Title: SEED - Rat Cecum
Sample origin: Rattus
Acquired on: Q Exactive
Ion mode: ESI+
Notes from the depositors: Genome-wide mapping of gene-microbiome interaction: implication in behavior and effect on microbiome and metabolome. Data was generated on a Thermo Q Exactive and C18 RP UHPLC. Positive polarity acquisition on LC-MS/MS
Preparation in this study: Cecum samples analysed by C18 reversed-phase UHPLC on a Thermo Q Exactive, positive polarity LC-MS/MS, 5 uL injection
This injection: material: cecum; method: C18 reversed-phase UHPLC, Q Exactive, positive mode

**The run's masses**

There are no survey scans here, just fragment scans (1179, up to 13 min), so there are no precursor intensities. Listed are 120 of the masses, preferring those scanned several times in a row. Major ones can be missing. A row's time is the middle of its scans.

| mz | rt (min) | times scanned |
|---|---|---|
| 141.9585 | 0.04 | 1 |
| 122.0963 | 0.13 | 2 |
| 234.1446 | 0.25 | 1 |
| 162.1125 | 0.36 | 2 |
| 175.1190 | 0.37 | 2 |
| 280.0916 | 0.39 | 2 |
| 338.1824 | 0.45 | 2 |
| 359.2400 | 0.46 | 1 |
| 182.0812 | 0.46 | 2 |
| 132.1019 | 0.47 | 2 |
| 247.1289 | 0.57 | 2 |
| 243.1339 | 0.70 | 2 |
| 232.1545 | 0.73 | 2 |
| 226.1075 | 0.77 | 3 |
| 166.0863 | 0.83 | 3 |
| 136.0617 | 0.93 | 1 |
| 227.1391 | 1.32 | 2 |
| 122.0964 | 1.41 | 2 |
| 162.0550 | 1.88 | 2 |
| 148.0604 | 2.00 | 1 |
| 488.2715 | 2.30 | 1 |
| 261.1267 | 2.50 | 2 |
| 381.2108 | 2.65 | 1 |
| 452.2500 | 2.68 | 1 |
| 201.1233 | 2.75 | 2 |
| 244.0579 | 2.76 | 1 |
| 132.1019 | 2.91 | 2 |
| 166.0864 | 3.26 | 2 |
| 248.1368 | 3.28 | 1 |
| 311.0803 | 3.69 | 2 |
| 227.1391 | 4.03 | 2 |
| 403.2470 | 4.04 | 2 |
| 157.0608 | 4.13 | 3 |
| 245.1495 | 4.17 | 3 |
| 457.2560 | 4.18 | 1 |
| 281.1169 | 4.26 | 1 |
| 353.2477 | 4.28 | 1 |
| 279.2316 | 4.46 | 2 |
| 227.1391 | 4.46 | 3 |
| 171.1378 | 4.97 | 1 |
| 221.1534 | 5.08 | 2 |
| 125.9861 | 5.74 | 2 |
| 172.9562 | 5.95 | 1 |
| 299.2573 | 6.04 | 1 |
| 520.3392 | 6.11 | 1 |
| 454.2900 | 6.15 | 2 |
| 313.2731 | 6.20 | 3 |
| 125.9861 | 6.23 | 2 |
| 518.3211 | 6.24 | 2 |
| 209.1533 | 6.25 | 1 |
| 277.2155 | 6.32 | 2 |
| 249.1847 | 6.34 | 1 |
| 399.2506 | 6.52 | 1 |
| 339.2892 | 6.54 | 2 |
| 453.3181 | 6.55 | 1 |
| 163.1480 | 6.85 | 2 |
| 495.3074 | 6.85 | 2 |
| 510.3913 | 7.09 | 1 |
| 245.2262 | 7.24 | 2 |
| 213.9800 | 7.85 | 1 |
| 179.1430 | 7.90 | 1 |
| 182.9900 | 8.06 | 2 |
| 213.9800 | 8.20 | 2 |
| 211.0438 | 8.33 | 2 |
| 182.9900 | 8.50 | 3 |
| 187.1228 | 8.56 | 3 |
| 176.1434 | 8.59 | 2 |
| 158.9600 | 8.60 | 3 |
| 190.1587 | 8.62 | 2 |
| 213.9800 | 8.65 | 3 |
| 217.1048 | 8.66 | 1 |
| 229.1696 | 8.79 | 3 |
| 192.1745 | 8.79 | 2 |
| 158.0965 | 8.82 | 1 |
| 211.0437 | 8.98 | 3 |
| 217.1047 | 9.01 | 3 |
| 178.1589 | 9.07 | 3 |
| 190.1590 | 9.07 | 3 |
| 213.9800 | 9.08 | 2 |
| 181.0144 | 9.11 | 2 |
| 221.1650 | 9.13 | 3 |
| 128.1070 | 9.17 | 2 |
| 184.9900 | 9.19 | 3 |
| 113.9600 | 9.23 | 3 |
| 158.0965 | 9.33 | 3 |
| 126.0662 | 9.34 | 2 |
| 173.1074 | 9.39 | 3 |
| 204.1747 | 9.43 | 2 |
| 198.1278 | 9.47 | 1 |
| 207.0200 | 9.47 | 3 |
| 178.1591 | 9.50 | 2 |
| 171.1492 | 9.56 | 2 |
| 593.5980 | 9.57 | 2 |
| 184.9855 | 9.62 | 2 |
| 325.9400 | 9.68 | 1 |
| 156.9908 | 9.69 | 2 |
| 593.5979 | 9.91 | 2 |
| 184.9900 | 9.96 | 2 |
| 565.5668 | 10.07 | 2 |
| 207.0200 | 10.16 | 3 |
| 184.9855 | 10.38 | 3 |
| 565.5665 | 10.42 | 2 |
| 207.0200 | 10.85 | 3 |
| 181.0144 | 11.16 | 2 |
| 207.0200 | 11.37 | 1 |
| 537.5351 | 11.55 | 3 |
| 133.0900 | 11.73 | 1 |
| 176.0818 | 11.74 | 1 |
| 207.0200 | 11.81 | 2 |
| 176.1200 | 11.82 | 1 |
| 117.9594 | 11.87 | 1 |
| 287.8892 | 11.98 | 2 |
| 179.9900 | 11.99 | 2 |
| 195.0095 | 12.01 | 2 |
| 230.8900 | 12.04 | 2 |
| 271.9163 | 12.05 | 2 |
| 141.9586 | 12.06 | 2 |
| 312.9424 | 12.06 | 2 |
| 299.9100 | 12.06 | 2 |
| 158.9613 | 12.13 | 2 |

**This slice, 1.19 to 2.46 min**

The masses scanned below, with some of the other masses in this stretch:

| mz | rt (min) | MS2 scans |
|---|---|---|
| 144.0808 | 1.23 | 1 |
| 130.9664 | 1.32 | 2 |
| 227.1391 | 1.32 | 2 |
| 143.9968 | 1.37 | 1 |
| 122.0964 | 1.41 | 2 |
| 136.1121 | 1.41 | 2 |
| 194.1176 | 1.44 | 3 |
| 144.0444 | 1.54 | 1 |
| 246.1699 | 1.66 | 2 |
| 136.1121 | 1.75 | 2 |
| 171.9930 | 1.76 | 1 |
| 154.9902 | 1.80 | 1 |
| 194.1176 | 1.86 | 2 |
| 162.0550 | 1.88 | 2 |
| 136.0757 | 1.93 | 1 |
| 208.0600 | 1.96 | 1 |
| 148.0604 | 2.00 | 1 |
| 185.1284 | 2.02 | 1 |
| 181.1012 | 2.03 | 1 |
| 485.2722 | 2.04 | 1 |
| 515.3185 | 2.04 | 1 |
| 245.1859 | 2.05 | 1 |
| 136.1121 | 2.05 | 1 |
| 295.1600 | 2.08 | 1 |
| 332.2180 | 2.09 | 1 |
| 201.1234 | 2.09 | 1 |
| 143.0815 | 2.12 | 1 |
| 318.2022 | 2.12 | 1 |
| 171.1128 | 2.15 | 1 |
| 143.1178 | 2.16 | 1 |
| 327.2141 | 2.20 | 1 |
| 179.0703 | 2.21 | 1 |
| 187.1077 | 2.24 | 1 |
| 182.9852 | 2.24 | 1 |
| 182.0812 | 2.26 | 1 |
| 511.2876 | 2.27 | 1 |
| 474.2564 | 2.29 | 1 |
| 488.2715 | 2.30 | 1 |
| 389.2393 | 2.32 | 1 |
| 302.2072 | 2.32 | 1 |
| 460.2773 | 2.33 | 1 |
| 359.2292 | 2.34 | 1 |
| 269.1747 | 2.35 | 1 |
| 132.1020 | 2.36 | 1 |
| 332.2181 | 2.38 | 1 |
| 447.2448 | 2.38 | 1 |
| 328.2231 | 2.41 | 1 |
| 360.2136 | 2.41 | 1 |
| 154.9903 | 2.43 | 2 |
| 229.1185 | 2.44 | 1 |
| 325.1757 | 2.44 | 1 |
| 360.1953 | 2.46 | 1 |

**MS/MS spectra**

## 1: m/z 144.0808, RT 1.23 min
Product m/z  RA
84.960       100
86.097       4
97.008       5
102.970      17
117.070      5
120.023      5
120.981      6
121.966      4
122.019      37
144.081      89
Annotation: Likely inorganic or metal-containing ion. A better scan would help confirm this. Estimated probability 0.78.

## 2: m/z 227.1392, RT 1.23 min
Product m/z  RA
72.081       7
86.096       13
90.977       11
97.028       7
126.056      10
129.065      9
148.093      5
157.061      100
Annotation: [M+H]+ of C11H18N2O3, probably pentobarbital, CCCC(C)C1(CC)C(=O)NC(=O)NC1=O. Estimated probability 0.76.
Peaks: 157.061 = C6H9N2O3+ (C5H10 lost); 129.065 = C5H9N2O2+ (C6H10O lost); 126.056 = C6H8NO2+ (C5H11NO lost); 97.028 = C5H5O2+ (C6H14N2O lost); 86.096 = C5H12N+ (C6H7NO3 lost); 72.081 = C4H10N+ (C7H9NO3 lost)
Structure candidates for C11H18N2O3 [M+H]+, most likely first: pentobarbital, CCCC(C)C1(CC)C(=O)NC(=O)NC1=O: 0.76; 5-ethyl-5-pentan-3-yl-1,3-diazinane-2,4,6-trione, CCC(CC)C1(CC)C(=O)NC(=O)NC1=O: 0.05; none of these: 0.19

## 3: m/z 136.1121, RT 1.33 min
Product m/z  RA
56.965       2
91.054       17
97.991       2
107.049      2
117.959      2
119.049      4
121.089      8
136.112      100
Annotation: Composition C9H14N+; not identified further. Estimated probability 1.00.
Peaks: 136.112 = C9H14N+ precursor; 121.089 = C8H11N+•; 91.054 = C7H7+ (C2H7N lost)

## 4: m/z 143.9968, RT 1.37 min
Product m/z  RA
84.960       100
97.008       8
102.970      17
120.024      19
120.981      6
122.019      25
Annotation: Likely inorganic or metal-containing ion. A better scan would help confirm this. Estimated probability 0.78.

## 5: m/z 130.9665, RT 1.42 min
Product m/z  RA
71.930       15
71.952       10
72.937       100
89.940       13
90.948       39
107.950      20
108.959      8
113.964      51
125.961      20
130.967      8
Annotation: Likely inorganic or metal-containing ion. Estimated probability 0.80.

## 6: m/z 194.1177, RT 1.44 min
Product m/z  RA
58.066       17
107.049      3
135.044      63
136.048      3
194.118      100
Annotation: Tentatively (4-carboxyphenyl)methyl-trimethylazanium, C[N+](C)(C)Cc1ccc(C(=O)O)cc1 (C11H16NO2, [M]+). Estimated probability 0.58.
Peaks: 194.118 = C11H16NO2+ precursor; 135.044 = C8H7O2+ (C3H9N lost); 107.049 = C7H7O+ (C4H9NO lost); 58.066 = C3H8N+ (C8H8O2 lost)
Structure candidates for C11H16NO2 [M]+, most likely first: (4-carboxyphenyl)methyl-trimethylazanium, C[N+](C)(C)Cc1ccc(C(=O)O)cc1: 0.58; (3-carboxyphenyl)methyl-trimethylazanium, C[N+](C)(C)Cc1cccc(C(=O)O)c1: 0.06; none of these: 0.36

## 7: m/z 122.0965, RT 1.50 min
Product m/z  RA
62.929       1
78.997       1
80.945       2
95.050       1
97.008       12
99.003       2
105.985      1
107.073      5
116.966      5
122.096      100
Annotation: Likely formula C8H11N ([M+H]+, ion C8H12N+).

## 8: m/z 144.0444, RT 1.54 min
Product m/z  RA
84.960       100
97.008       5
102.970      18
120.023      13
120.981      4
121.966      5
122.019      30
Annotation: Best ion formula, uncertain: C9H6NO+. Another ion of the same compound would help confirm this. Some main peaks are unassigned, so the spectrum may be mixed.

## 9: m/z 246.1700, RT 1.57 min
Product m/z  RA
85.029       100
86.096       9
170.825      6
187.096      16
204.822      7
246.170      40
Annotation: Composition C12H24NO4+; not identified further. Estimated probability 0.97.
Peaks: 246.170 = C12H24NO4+ precursor; 187.096 = C9H15O4+ (C3H9N lost); 86.096 = C5H12N+ (C7H12O4 lost); 85.029 = C4H5O2+ (C8H19NO2 lost)

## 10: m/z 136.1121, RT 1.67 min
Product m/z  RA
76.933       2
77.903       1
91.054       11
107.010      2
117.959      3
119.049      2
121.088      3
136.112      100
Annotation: Composition C9H14N+; not identified further. Estimated probability 0.99. Class: Benzene and substituted derivatives.
Peaks: 136.112 = C9H14N+ precursor; 121.088 = C8H11N+•; 91.054 = C7H7+ (C2H7N lost)

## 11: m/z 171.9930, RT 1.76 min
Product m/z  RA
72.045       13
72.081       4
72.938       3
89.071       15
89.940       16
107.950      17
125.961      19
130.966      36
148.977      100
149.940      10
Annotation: Likely inorganic or metal-containing ion. Estimated probability 0.80.

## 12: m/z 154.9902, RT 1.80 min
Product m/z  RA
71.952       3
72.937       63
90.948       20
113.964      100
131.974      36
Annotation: Likely inorganic or metal-containing ion. Estimated probability 0.80.

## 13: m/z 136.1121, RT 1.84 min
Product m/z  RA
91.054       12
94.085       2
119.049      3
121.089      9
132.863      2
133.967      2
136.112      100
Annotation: Composition C9H14N+; not identified further. Estimated probability 1.00.
Peaks: 136.112 = C9H14N+ precursor; 121.089 = C8H11N+•; 91.054 = C7H7+ (C2H7N lost)

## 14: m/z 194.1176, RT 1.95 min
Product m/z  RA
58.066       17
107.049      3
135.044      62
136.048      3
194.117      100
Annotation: Tentatively (4-carboxyphenyl)methyl-trimethylazanium, C[N+](C)(C)Cc1ccc(C(=O)O)cc1 (C11H16NO2, [M]+). Estimated probability 0.58.
Peaks: 194.117 = C11H16NO2+ precursor; 135.044 = C8H7O2+ (C3H9N lost); 107.049 = C7H7O+ (C4H9NO lost); 58.066 = C3H8N+ (C8H8O2 lost)
Structure candidates for C11H16NO2 [M]+, most likely first: (4-carboxyphenyl)methyl-trimethylazanium, C[N+](C)(C)Cc1ccc(C(=O)O)cc1: 0.58; (3-carboxyphenyl)methyl-trimethylazanium, C[N+](C)(C)Cc1cccc(C(=O)O)c1: 0.06; none of these: 0.36

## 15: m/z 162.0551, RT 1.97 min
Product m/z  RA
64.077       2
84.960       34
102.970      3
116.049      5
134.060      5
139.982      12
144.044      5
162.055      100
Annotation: Best ion formula, uncertain: C9H8NO2+.

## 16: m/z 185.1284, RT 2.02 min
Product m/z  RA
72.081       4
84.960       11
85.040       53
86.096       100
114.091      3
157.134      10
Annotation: Likely formula C9H16N2O2 ([M+H]+, ion C9H17N2O2+). A better scan would help confirm this. Estimated probability 0.79.
Peaks: 157.134 = C8H17N2O+ (CO lost); 86.096 = C5H12N+ (C4H5NO2 lost); 85.040 = C3H5N2O+ (C6H12O lost)

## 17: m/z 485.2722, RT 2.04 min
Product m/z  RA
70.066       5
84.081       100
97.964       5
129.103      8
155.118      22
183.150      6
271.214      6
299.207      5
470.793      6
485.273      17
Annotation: Best ion formula, uncertain: C21H37N6O7+. This spectrum alone may not be enough to confirm it. Estimated probability 0.57.
Peaks: 485.273 = C21H37N6O7+ precursor; 299.207 = C14H27N4O3+ (C7H10N2O4 lost); 271.214 = C13H27N4O2+; 183.150 = C10H19N2O+; 155.118 = C8H15N2O+; 129.103 = C6H13N2O+; 84.081 = C5H10N+; 70.066 = C4H8N+

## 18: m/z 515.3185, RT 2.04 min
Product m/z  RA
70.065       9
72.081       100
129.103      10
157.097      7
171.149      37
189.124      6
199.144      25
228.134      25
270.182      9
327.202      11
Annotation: Likely formula C23H42N6O7 ([M+H]+, ion C23H43N6O7+). Estimated probability 0.81.
Peaks: 327.202 = C15H27N4O4+ (C8H16N2O3 lost); 270.182 = C13H24N3O3+; 228.134 = C10H18N3O3+; 199.144 = C10H19N2O2+; 189.124 = C8H17N2O3+; 171.149 = C9H19N2O+; 157.097 = C7H13N2O2+; 129.103 = C6H13N2O+; 72.081 = C4H10N+; 70.065 = C4H8N+
Structure candidates for C23H42N6O7 [M+H]+, most likely first: CC(NC(=O)C(NC(=O)C(C)NC(=O)CNC(=O)C(NC(=O)C(N)C(C)C)C(C)C)C(C)C)C(=O)O (in silico): 0.13; none of these: 0.87

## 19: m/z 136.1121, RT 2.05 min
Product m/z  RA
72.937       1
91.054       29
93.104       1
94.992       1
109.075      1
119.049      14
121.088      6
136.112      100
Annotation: Composition C9H14N+; not identified further. Estimated probability 1.00.
Peaks: 136.112 = C9H14N+ precursor; 121.088 = C8H11N+•; 91.054 = C7H7+ (C2H7N lost)

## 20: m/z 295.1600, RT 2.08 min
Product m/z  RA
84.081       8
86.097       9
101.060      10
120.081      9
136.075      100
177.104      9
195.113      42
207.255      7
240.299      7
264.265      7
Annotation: Fragments with one fitting formula: 136.075 C8H10NO+, 120.081 C8H10N+, 86.097 C5H12N+, 84.081 C5H10N+.

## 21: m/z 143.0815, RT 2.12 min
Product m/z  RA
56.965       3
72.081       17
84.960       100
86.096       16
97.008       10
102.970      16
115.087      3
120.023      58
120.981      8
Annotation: Best ion formula, uncertain: C6H11N2O2+. Some main peaks are unassigned, so the spectrum may be mixed.

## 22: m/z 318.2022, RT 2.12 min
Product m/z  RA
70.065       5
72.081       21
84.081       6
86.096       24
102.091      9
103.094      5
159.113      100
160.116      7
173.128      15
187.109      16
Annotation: Likely formula C14H27N3O5 ([M+H]+, ion C14H28N3O5+). Estimated probability 0.95.
Peaks: 173.128 = C8H17N2O2+ (C6H11NO3 lost); 159.113 = C7H15N2O2+ (C7H13NO3 lost); 102.091 = C5H12NO+; 86.096 = C5H12N+; 84.081 = C5H10N+; 72.081 = C4H10N+; 70.065 = C4H8N+
Structure candidates for C14H27N3O5 [M+H]+, most likely first: Ser-Val-Leu, CC(C)CC(NC(=O)C(NC(=O)C(N)CO)C(C)C)C(=O)O: 0.14; Ser-Val-Ile, CCC(C)C(NC(=O)C(NC(=O)C(N)CO)C(C)C)C(=O)O: 0.12; none of these: 0.74

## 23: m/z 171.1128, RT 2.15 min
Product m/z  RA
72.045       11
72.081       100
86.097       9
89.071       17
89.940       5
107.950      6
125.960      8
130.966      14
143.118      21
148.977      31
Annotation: Likely formula C8H14N2O2 ([M+H]+, ion C8H15N2O2+). Estimated probability 0.71.
Peaks: 143.118 = C7H15N2O+ (CO lost); 89.071 = C3H9N2O+ (C5H6O lost); 86.097 = C5H12N+ (C3H3NO2 lost); 72.081 = C4H10N+ (C4H5NO2 lost); 72.045 = C3H6NO+ (C5H9NO lost)
Structure candidates for C8H14N2O2 [M+H]+, most likely first: 2-methyl-5-propan-2-yl-2,5-dihydropyrazine-3,6-diol, CC1N=C(O)C(C(C)C)N=C1O: 0.10; 3-(2-methylpropyl)piperazine-2,5-dione, CC(C)CC1NC(=O)CNC1=O: 0.04; none of these: 0.86

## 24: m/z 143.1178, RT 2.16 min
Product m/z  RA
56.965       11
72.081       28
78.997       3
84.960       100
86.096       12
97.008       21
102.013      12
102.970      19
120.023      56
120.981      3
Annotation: Likely formula C7H14N2O ([M+H]+, ion C7H15N2O+). Some main peaks are unassigned, so the spectrum may be mixed.

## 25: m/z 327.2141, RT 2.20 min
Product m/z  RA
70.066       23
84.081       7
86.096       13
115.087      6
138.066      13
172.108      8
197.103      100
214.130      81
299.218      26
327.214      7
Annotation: Candidate ion formulas, none certain: C14H27N6O3+ 0.26. Fragments with one fitting formula: 172.108 C7H14N3O2+, 138.066 C6H8N3O+, 115.087 C5H11N2O+, 86.096 C5H12N+, 84.081 C5H10N+, 70.066 C4H8N+.

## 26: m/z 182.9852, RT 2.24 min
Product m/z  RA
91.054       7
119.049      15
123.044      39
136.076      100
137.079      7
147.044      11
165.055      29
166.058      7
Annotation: Likely inorganic or metal-containing ion. A better scan would help confirm this. Estimated probability 0.78.

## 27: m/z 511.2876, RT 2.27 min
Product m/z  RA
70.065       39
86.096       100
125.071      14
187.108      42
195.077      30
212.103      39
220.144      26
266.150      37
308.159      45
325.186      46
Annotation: Candidate ion formulas, none certain: C23H39N6O7+ 0.15. Fragments with one fitting formula: 125.071 C6H9N2O+, 86.096 C5H12N+, 70.065 C4H8N+.

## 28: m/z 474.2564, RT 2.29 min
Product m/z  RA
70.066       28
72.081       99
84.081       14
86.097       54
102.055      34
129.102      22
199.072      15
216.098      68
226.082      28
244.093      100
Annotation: Likely formula C20H35N5O8 ([M+H]+, ion C20H36N5O8+). Estimated probability 0.97.
Peaks: 244.093 = C9H14N3O5+; 226.082 = C9H12N3O4+; 216.098 = C8H14N3O4+; 199.072 = C8H11N2O4+; 129.102 = C6H13N2O+; 102.055 = C4H8NO2+; 86.097 = C5H12N+; 84.081 = C5H10N+; 72.081 = C4H10N+; 70.066 = C4H8N+

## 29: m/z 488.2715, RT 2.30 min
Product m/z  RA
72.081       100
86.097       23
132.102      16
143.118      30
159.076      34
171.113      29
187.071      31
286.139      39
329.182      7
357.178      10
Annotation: Likely formula C21H37N5O8 ([M+H]+, ion C21H38N5O8+). Estimated probability 0.98.
Peaks: 329.182 = C14H25N4O5+ (C7H13NO3 lost); 286.139 = C12H20N3O5+; 187.071 = C7H11N2O4+; 171.113 = C8H15N2O2+; 159.076 = C6H11N2O3+; 143.118 = C7H15N2O+; 132.102 = C6H14NO2+; 86.097 = C5H12N+; 72.081 = C4H10N+
Structure candidates for C21H37N5O8 [M+H]+, most likely first: CC(C)CC(NC(=O)C(C)NC(=O)C(CC(=O)O)NC(=O)C(C)NC(=O)C(N)C(C)C)C(=O)O (in silico): 0.10; none of these: 0.90

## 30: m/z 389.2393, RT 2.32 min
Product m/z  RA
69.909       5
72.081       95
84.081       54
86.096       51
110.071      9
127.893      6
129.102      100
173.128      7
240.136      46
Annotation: Likely formula C17H32N4O6 ([M+H]+, ion C17H33N4O6+). Estimated probability 0.84.
Peaks: 240.136 = C13H20O4+•; 173.128 = C8H17N2O2+; 129.102 = C6H13N2O+; 110.071 = C5H8N3+; 86.096 = C5H12N+; 84.081 = C5H10N+; 72.081 = C4H10N+

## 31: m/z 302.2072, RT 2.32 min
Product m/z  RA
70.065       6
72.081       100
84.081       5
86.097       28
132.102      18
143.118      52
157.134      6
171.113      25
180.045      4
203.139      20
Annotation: Likely formula C14H27N3O4 ([M+H]+, ion C14H28N3O4+). Estimated probability 0.97.
Peaks: 203.139 = C9H19N2O3+ (C5H9NO lost); 171.113 = C8H15N2O2+ (C6H13NO2 lost); 157.134 = C8H17N2O+ (C6H11NO3 lost); 143.118 = C7H15N2O+ (C7H13NO3 lost); 132.102 = C6H14NO2+ (C8H14N2O2 lost); 86.097 = C5H12N+; 84.081 = C5H10N+; 72.081 = C4H10N+; 70.065 = C4H8N+
Structure candidates for C14H27N3O4 [M+H]+, most likely first: Ala-Val-Ile, CCC(C)C(NC(=O)C(NC(=O)C(C)N)C(C)C)C(=O)O: 0.17; Ala-Val-Leu, CC(C)CC(NC(=O)C(NC(=O)C(C)N)C(C)C)C(=O)O: 0.12; none of these: 0.71

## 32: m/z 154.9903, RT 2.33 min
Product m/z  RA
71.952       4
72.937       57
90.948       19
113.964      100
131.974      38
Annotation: Likely inorganic or metal-containing ion. Estimated probability 0.80.

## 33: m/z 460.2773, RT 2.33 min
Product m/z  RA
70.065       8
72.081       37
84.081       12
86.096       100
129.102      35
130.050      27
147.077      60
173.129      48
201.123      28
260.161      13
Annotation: Likely formula C20H37N5O7 ([M+H]+, ion C20H38N5O7+). Estimated probability 0.82.
Peaks: 260.161 = C11H22N3O4+; 201.123 = C9H17N2O3+; 173.129 = C8H17N2O2+; 147.077 = C5H11N2O3+; 130.050 = C5H8NO3+; 129.102 = C6H13N2O+; 86.096 = C5H12N+; 84.081 = C5H10N+; 72.081 = C4H10N+; 70.065 = C4H8N+

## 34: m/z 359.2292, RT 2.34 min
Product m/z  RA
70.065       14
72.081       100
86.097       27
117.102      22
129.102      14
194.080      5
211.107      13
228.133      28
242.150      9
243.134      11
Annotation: Tentatively Val-Gln-Ile, CCC(C)C(NC(=O)C(CCC(N)=O)NC(=O)C(N)C(C)C)C(=O)O or a related isomer (C16H30N4O5, [M+H]+). Estimated probability 0.51.
Peaks: 243.134 = C11H19N2O4+ (C5H12N2O lost); 242.150 = C11H20N3O3+ (C5H11NO2 lost); 228.133 = C10H18N3O3+ (C6H13NO2 lost); 211.107 = C10H15N2O3+ (C6H16N2O2 lost); 194.080 = C10H12NO3+; 129.102 = C6H13N2O+; 117.102 = C5H13N2O+; 86.097 = C5H12N+; 72.081 = C4H10N+; 70.065 = C4H8N+
Structure candidates for C16H30N4O5 [M+H]+, most likely first: Val-Gln-Ile, CCC(C)C(NC(=O)C(CCC(N)=O)NC(=O)C(N)C(C)C)C(=O)O: 0.16; Val-Gln-Leu, CC(C)CC(NC(=O)C(CCC(N)=O)NC(=O)C(N)C(C)C)C(=O)O: 0.13; none of these: 0.71

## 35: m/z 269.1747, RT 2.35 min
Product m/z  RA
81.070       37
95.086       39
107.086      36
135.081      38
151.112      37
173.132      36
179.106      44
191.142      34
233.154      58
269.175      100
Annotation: Losses from the precursor: 2 H2O to 233.154. Fragments with one fitting formula: 151.112 C10H15O+, 135.081 C9H11O+, 107.086 C8H11+, 95.086 C7H11+, 81.070 C6H9+.

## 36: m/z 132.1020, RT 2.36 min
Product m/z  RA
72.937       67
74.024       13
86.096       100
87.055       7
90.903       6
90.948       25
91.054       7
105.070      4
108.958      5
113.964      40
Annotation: Likely formula C6H13NO2 ([M+H]+, ion C6H14NO2+). Some main peaks are unassigned, so the spectrum may be mixed.

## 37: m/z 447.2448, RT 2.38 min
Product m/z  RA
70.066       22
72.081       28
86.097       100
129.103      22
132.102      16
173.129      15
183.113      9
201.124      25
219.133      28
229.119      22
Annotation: Likely formula C19H34N4O8 ([M+H]+, ion C19H35N4O8+). Estimated probability 0.93.
Peaks: 229.119 = C10H17N2O4+; 219.133 = C9H19N2O4+; 201.124 = C9H17N2O3+; 183.113 = C9H15N2O2+; 173.129 = C8H17N2O2+; 132.102 = C6H14NO2+; 129.103 = C6H13N2O+; 86.097 = C5H12N+; 72.081 = C4H10N+; 70.066 = C4H8N+
Structure candidates for C19H34N4O8 [M+H]+, most likely first: CCC(C)C(NC(=O)C(CO)NC(=O)C(CC(=O)O)NC(=O)C(N)CC(C)C)C(=O)O (in silico): 0.08; CC(C)CC(N)C(=O)NC(CC(=O)O)C(=O)NC(CO)C(=O)NC(CC(C)C)C(=O)O (in silico): 0.04; none of these: 0.88

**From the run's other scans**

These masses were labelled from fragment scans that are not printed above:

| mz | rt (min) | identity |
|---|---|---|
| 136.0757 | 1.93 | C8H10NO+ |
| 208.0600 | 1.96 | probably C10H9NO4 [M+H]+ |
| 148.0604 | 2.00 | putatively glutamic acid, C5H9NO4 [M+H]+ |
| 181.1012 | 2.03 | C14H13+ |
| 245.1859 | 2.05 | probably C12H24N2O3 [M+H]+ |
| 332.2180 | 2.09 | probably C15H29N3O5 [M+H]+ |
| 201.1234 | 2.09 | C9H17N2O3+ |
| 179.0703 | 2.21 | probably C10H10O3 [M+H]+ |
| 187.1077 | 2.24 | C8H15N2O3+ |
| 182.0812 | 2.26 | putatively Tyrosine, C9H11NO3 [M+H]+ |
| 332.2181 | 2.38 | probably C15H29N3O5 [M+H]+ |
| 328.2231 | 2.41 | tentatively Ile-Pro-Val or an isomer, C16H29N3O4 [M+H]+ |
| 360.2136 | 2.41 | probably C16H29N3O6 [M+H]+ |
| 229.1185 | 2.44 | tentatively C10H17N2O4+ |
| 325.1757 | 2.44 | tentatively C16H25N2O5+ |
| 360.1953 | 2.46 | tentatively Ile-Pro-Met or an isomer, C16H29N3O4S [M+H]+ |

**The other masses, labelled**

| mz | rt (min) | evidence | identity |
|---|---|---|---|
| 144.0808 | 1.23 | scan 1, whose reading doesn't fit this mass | unknown |
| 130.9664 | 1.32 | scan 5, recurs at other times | probably an inorganic or metal-containing ion (perhaps background, or a peak's tail) |
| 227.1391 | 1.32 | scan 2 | likely pentobarbital, C11H18N2O3 [M+H]+ |
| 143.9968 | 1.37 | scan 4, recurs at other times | probably an inorganic or metal-containing ion (perhaps background, or a peak's tail) |
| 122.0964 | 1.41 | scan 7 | probably C8H11N [M+H]+ |
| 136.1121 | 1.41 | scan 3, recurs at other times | C9H14N+ (perhaps background, or a peak's tail) |
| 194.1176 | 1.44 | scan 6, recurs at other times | tentatively (4-carboxyphenyl)methyl-trimethylazanium, C11H16NO2 [M]+, usually a lab contaminant (perhaps background, or a peak's tail) |
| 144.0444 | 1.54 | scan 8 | tentatively C9H6NO+ (the spectrum may be mixed) |
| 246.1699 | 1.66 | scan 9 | C12H24NO4+ |
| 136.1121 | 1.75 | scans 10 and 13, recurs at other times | C9H14N+ (perhaps background, or a peak's tail) |
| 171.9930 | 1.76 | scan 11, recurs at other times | probably an inorganic or metal-containing ion (perhaps background, or a peak's tail) |
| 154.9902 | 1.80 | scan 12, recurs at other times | probably an inorganic or metal-containing ion (perhaps background, or a peak's tail) |
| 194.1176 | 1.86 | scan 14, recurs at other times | tentatively (4-carboxyphenyl)methyl-trimethylazanium, C11H16NO2 [M]+, usually a lab contaminant (perhaps background, or a peak's tail) |
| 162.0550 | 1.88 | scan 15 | tentatively C9H8NO2+ |
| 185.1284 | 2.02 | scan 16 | probably C9H16N2O2 [M+H]+ |
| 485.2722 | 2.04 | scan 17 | tentatively C21H37N6O7+ |
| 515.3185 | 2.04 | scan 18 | probably C23H42N6O7 [M+H]+ |
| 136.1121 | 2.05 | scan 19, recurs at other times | C9H14N+ (perhaps background, or a peak's tail) |
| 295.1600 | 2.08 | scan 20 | unknown |
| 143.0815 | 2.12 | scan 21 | tentatively C6H11N2O2+ (the spectrum may be mixed) |
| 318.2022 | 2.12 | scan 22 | probably C14H27N3O5 [M+H]+ |
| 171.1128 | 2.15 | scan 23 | probably C8H14N2O2 [M+H]+ |
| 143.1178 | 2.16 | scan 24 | probably C7H14N2O [M+H]+ (the spectrum may be mixed) |
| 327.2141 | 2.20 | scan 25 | unknown |
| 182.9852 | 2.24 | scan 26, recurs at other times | probably an inorganic or metal-containing ion (perhaps background, or a peak's tail) |
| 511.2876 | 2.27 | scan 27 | unknown |
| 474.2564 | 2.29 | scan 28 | probably C20H35N5O8 [M+H]+ |
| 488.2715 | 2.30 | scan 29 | probably C21H37N5O8 [M+H]+ |
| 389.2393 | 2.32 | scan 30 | probably C17H32N4O6 [M+H]+ |
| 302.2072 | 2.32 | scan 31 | probably C14H27N3O4 [M+H]+ |
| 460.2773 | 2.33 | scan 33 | probably C20H37N5O7 [M+H]+ |
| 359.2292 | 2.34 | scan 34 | tentatively Val-Gln-Ile or an isomer, C16H30N4O5 [M+H]+ |
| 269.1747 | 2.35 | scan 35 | unknown |
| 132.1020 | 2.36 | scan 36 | probably C6H13NO2 [M+H]+ (the spectrum may be mixed) |
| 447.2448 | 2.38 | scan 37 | probably C19H34N4O8 [M+H]+ |
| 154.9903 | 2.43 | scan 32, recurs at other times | probably an inorganic or metal-containing ion (perhaps background, or a peak's tail) |